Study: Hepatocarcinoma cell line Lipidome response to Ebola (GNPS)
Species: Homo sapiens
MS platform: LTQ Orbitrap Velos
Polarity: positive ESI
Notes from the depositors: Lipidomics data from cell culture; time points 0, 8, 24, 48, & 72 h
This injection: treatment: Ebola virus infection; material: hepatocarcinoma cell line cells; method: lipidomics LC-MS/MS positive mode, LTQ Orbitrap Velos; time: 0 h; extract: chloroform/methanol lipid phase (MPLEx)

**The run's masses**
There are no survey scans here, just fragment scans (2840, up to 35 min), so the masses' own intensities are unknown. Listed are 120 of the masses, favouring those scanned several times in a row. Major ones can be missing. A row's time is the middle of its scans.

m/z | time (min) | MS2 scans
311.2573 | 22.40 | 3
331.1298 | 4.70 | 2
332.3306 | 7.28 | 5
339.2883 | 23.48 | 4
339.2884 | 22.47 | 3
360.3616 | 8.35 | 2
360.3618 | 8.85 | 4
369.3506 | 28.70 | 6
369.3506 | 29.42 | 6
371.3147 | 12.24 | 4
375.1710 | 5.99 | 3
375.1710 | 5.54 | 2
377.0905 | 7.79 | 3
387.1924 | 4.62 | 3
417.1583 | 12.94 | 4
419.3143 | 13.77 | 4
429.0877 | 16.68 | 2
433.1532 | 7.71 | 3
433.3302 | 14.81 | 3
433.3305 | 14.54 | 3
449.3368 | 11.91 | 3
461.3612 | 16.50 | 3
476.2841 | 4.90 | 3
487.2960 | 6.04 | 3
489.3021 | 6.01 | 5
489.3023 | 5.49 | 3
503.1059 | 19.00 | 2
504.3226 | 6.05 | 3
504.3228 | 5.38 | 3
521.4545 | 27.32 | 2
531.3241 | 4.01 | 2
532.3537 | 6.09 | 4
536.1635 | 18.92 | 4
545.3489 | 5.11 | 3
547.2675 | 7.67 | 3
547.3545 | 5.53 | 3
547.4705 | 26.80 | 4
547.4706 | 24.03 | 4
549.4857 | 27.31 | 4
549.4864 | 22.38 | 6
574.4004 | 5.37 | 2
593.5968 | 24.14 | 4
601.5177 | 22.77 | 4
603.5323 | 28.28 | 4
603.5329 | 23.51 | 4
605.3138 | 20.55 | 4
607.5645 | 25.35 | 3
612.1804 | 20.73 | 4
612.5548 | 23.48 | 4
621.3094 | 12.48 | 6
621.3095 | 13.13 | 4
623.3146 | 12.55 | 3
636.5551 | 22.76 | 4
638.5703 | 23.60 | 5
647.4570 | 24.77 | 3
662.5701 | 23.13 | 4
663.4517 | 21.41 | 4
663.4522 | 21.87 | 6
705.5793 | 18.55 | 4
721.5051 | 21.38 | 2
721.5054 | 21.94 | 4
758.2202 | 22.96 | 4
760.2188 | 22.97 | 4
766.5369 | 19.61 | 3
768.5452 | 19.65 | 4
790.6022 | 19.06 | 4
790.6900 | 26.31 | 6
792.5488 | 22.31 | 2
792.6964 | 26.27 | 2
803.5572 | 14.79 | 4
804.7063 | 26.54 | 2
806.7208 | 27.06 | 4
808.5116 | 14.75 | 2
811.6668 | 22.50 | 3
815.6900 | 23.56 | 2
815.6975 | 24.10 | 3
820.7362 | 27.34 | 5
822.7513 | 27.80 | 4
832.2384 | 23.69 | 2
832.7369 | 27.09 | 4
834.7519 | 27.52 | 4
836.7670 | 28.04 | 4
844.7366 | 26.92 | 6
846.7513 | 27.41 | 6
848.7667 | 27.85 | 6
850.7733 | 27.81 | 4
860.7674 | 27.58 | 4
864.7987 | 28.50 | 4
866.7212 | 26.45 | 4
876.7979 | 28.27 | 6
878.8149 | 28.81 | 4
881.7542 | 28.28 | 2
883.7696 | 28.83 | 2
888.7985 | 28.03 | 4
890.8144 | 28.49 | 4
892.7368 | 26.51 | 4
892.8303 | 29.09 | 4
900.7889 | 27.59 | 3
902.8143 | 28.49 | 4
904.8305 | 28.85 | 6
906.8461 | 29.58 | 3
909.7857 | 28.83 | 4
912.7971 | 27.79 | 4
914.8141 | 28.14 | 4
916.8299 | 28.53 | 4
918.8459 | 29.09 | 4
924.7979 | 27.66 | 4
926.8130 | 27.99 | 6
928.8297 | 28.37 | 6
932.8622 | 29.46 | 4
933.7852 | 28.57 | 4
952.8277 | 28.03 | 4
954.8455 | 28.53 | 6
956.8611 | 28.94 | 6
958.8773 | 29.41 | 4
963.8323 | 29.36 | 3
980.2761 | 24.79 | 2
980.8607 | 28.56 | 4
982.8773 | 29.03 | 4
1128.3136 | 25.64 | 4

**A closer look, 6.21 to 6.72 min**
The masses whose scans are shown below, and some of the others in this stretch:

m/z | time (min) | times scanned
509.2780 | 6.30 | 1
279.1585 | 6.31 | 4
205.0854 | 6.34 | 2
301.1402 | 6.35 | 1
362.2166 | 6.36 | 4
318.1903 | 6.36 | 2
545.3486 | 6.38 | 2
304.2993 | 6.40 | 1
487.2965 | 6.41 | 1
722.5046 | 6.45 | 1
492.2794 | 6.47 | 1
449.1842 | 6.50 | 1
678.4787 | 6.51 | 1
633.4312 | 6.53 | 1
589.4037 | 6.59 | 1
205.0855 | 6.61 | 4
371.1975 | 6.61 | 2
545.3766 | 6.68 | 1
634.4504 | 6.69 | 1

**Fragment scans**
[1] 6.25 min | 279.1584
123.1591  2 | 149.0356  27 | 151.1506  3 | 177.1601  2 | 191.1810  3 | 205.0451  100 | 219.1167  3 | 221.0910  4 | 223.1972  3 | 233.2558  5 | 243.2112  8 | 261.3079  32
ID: The ion is C16H23O4+. A better scan would help confirm this. Some main peaks are unassigned, so the spectrum may be mixed.

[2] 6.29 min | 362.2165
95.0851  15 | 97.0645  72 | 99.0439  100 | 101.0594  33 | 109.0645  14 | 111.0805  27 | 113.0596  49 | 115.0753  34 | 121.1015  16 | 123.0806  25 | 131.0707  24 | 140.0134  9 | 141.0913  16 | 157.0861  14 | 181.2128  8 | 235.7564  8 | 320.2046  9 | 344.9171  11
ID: Ion C17H32NO7+, likely [M+NH4]+ of C17H28O7; structure open.
Annotated peaks: m/z 95.0851 C7H11+; m/z 97.0645 C6H9O+; m/z 99.0439 C5H7O2+; m/z 101.0594 C5H9O2+; m/z 109.0645 C7H9O+; m/z 111.0805 C7H11O+; m/z 113.0596 C6H9O2+; m/z 115.0753 C6H11O2+; m/z 121.1015 C9H13+; m/z 123.0806 C8H11O+; m/z 131.0707 C6H11O3+; m/z 141.0913 C8H13O2+; m/z 157.0861 C8H13O3+

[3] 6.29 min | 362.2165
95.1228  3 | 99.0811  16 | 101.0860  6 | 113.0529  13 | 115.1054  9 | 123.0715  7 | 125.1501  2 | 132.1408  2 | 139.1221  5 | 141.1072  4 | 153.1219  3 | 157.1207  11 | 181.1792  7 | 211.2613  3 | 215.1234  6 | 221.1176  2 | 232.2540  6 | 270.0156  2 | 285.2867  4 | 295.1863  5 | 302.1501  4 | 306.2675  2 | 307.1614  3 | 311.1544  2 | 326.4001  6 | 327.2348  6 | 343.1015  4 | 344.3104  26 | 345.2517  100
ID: The ion is C17H32NO7+. A better scan would help confirm this. Some main peaks are unassigned, so the spectrum may be mixed.

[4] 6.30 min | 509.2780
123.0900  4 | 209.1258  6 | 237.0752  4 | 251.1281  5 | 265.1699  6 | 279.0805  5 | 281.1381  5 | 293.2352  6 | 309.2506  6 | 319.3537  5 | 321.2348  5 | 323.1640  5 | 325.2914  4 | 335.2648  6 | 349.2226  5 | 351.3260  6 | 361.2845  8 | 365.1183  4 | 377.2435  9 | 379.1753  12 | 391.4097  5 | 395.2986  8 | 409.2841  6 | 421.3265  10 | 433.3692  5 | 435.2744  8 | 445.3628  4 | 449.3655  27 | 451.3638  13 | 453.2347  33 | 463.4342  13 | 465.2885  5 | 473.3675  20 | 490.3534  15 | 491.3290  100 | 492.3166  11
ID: The ion is C29H43NaO4P+. This ion alone may not settle the call.

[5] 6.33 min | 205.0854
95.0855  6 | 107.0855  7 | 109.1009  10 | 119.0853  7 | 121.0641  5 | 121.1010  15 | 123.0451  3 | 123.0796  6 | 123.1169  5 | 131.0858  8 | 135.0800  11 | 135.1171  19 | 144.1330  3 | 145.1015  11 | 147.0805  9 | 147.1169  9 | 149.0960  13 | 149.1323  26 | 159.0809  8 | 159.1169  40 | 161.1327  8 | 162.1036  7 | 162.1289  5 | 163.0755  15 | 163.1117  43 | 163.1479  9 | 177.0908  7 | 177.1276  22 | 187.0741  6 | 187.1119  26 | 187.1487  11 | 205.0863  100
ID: Best ion formula, uncertain: C12H13O3+. A better scan would help confirm this.

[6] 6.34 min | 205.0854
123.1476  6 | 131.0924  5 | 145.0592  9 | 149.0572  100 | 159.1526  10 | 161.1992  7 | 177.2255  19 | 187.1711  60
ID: Best ion formula, uncertain: C12H13O3+. A better scan would help confirm this. Some main peaks are unassigned, so the spectrum may be mixed.

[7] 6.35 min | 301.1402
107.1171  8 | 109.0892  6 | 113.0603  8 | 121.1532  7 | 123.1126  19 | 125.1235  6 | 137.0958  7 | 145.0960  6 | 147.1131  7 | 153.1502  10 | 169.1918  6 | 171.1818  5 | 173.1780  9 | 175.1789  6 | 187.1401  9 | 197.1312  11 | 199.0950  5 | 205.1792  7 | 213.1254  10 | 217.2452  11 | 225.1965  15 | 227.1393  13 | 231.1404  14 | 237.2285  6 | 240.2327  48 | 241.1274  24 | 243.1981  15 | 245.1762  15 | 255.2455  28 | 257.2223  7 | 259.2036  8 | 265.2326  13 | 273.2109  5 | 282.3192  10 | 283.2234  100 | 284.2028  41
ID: Best ion formula, uncertain: C16H22NaO4+. A better scan would help confirm this. Some main peaks are unassigned, so the spectrum may be mixed.

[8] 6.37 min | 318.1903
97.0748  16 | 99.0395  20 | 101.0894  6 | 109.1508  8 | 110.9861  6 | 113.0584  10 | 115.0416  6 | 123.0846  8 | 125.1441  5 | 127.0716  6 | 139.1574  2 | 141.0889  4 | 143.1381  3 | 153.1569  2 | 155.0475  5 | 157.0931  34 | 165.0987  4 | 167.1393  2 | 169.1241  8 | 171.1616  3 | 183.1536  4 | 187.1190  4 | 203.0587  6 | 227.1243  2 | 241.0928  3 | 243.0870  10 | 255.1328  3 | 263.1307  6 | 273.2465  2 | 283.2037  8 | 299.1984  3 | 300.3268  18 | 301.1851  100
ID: The ion is C15H28NO6+. A better scan would help confirm this. Some main peaks are unassigned, so the spectrum may be mixed.

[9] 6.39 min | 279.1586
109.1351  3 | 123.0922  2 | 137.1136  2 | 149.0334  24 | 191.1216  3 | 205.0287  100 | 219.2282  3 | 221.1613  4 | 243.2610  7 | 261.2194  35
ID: The ion is C16H23O4+. A better scan would help confirm this. Some main peaks are unassigned, so the spectrum may be mixed.

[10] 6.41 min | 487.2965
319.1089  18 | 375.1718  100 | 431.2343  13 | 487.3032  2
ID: [M+H]+ of C29H43O4P; best candidate, uncertain: CC(C)(C)c1cc2c(c(C(C)(C)C)c1)OP(=O)(O)Oc1c(cc(C(C)(C)C)cc1C(C)(C)C)C2. Likely class: Organic phosphoric acids and derivatives.
Possible structures for C29H43O4P [M+H]+ (probability): CC(C)(C)c1cc2c(c(C(C)(C)C)c1)OP(=O)(O)Oc1c(cc(C(C)(C)C)cc1C(C)(C)C)C2 54%; CC(C)(C)c1ccc2c(C(C)(C)C)c1Cc1c(C(C)(C)C)ccc(c1C(C)(C)C)OP(=O)(O)O2 4%; COP1(=O)Oc2c(cc(C(C)(C)C)cc2C(C)(C)C)-c2cc(C(C)(C)C)cc(C(C)(C)C)c2O1 4%; CC(C)(C)c1cc2c(c(C(C)(C)C)c1)Cc1c(cc(C(C)(C)C)cc1C(C)(C)C)OP(=O)(O)O2 4%; other 34%
Annotated peaks: m/z 319.1089 C17H20O4P+; m/z 375.1718 C21H28O4P+; m/z 431.2343 C25H36O4P+ loss of C4H8

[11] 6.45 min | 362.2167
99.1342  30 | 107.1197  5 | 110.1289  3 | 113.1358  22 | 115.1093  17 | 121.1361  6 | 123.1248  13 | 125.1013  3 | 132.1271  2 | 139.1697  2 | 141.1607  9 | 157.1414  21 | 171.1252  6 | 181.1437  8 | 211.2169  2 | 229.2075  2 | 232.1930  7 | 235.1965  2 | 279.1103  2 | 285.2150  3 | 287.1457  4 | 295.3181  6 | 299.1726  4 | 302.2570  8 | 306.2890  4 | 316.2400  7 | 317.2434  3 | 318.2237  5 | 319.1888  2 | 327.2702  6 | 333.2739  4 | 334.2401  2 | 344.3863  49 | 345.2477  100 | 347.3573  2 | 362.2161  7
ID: The ion is C17H32NO7+. A better scan would help confirm this. Some main peaks are unassigned, so the spectrum may be mixed.

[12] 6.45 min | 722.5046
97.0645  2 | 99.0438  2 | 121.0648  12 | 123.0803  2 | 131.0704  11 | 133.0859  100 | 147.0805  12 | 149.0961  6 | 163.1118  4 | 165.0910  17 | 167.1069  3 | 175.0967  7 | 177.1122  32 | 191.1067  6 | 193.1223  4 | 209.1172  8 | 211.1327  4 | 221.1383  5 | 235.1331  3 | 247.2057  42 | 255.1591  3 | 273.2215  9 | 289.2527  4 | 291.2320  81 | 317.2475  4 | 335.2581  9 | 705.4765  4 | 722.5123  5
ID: Tentatively CCCCCCCCCc1ccc(OCCOCCOCCOCCOCCOCCOCCOCCOCCOCCOCCO)cc1 or a related isomer (C37H68O12, [M+NH4]+). Likely class: Phenol ethers.
Possible structures for C37H68O12 [M+NH4]+ (probability): CCCCCCCCCc1ccc(OCCOCCOCCOCCOCCOCCOCCOCCOCCOCCOCCO)cc1 39%; CCCCCCC(C)(C)c1ccc(OCCOCCOCCOCCOCCOCCOCCOCCOCCOCCOCCO)cc1 5%; CCC(C)CCC(CC)c1ccc(OCCOCCOCCOCCOCCOCCOCCOCCOCCOCCOCCO)cc1 5%; CCCCCC(C)(CC)c1ccc(OCCOCCOCCOCCOCCOCCOCCOCCOCCOCCOCCO)cc1 4%; other 47%
Annotated peaks: m/z 121.0648 C8H9O+; m/z 131.0704 C6H11O3+; m/z 133.0859 C6H13O3+; m/z 147.0805 C10H11O+; m/z 149.0961 C10H13O+; m/z 165.0910 C10H13O2+; m/z 175.0967 C8H15O4+; m/z 177.1122 C8H17O4+; m/z 191.1067 C12H15O2+; m/z 193.1223 C12H17O2+; m/z 209.1172 C12H17O3+; m/z 211.1327 C12H19O3+; m/z 221.1383 C10H21O5+; m/z 247.2057 C17H27O+; m/z 273.2215 C19H29O+; m/z 289.2527 C20H33O+; m/z 291.2320 C19H31O2+; m/z 317.2475 C21H33O2+; m/z 335.2581 C21H35O3+; m/z 722.5123 C37H72NO12+ precursor

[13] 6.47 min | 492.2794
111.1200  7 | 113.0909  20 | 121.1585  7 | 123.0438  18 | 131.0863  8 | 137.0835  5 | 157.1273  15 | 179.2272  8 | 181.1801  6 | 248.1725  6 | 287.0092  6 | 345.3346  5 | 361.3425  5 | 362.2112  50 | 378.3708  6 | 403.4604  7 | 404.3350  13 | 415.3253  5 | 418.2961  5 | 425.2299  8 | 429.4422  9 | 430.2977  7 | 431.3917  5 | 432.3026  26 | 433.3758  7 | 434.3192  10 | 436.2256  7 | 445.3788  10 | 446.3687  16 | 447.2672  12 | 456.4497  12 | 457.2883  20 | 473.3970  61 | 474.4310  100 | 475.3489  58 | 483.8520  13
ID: Best ion formula, uncertain: C23H42NO10+. A better scan would help confirm this. Some main peaks are unassigned, so the spectrum may be mixed.

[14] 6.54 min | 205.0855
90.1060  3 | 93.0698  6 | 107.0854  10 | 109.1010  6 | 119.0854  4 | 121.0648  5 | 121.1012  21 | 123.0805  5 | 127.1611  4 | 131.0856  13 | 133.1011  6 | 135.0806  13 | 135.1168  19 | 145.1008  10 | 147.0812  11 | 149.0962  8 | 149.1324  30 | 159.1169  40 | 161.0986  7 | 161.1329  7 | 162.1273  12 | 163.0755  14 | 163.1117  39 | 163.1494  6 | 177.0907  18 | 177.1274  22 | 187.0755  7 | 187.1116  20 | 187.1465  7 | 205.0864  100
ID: The ion is C12H13O3+. A better scan would help confirm this.

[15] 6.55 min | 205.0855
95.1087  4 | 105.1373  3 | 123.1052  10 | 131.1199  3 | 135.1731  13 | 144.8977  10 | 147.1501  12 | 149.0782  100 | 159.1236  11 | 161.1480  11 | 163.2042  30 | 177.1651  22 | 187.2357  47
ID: The ion is C12H13O3+. A better scan would help confirm this. Some main peaks are unassigned, so the spectrum may be mixed.

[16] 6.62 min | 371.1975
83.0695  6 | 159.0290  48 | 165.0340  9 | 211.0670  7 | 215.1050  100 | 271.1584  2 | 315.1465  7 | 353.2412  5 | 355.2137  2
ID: Formula candidates: C19H32O5P+, score 0.10. Small ions: 159.0290 C6H7O5+.

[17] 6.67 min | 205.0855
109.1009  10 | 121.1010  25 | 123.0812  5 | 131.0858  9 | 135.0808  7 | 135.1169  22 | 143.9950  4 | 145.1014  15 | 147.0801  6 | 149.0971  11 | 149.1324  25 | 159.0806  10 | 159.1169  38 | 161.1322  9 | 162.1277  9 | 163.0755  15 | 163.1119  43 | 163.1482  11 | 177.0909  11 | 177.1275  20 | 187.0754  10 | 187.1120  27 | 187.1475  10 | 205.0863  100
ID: Best ion formula, uncertain: C12H13O3+. A better scan would help confirm this.

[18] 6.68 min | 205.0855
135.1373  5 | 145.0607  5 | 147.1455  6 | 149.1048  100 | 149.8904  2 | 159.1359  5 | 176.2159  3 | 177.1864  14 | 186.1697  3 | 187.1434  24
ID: Best ion formula, uncertain: C12H13O3+. A better scan would help confirm this. Some main peaks are unassigned, so the spectrum may be mixed.

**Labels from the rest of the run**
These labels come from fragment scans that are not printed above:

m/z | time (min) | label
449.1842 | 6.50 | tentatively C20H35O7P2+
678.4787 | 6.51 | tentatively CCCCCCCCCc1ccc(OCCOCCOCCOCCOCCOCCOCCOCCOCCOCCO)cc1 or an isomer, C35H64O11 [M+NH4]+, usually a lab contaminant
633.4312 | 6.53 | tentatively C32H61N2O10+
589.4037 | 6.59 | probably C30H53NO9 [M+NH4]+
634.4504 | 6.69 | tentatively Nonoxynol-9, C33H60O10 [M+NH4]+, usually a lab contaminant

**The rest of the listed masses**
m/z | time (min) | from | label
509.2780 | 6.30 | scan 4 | probably C29H43NaO4P+
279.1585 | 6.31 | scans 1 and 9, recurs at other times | probably C16H23O4+ (the spectrum may be mixed) (perhaps background, or a peak's tail)
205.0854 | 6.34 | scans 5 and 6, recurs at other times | tentatively C12H13O3+ (perhaps background, or a peak's tail)
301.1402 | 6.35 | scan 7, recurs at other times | tentatively C16H22NaO4+ (the spectrum may be mixed) (perhaps background, or a peak's tail)
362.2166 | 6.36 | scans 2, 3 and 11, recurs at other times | probably C17H28O7 [M+NH4]+ (perhaps background, or a peak's tail)
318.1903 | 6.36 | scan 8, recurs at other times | probably C15H28NO6+ (the spectrum may be mixed) (perhaps background, or a peak's tail)
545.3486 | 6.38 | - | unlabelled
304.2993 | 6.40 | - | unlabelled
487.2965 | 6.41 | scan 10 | tentatively CC(C)(C)c1cc2c(c(C(C)(C)C)c1)OP(=O)(O)Oc1c(cc(C(C)(C)C)cc1C(C)(C)C)C2, C29H43O4P [M+H]+, usually a lab contaminant
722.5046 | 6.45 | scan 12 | tentatively CCCCCCCCCc1ccc(OCCOCCOCCOCCOCCOCCOCCOCCOCCOCCOCCO)cc1 or an isomer, C37H68O12 [M+NH4]+, usually a lab contaminant
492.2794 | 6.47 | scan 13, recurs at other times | tentatively C23H42NO10+ (the spectrum may be mixed) (perhaps background, or a peak's tail)
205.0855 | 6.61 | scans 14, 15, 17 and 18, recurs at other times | probably C12H13O3+ (perhaps background, or a peak's tail)
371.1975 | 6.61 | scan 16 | unlabelled
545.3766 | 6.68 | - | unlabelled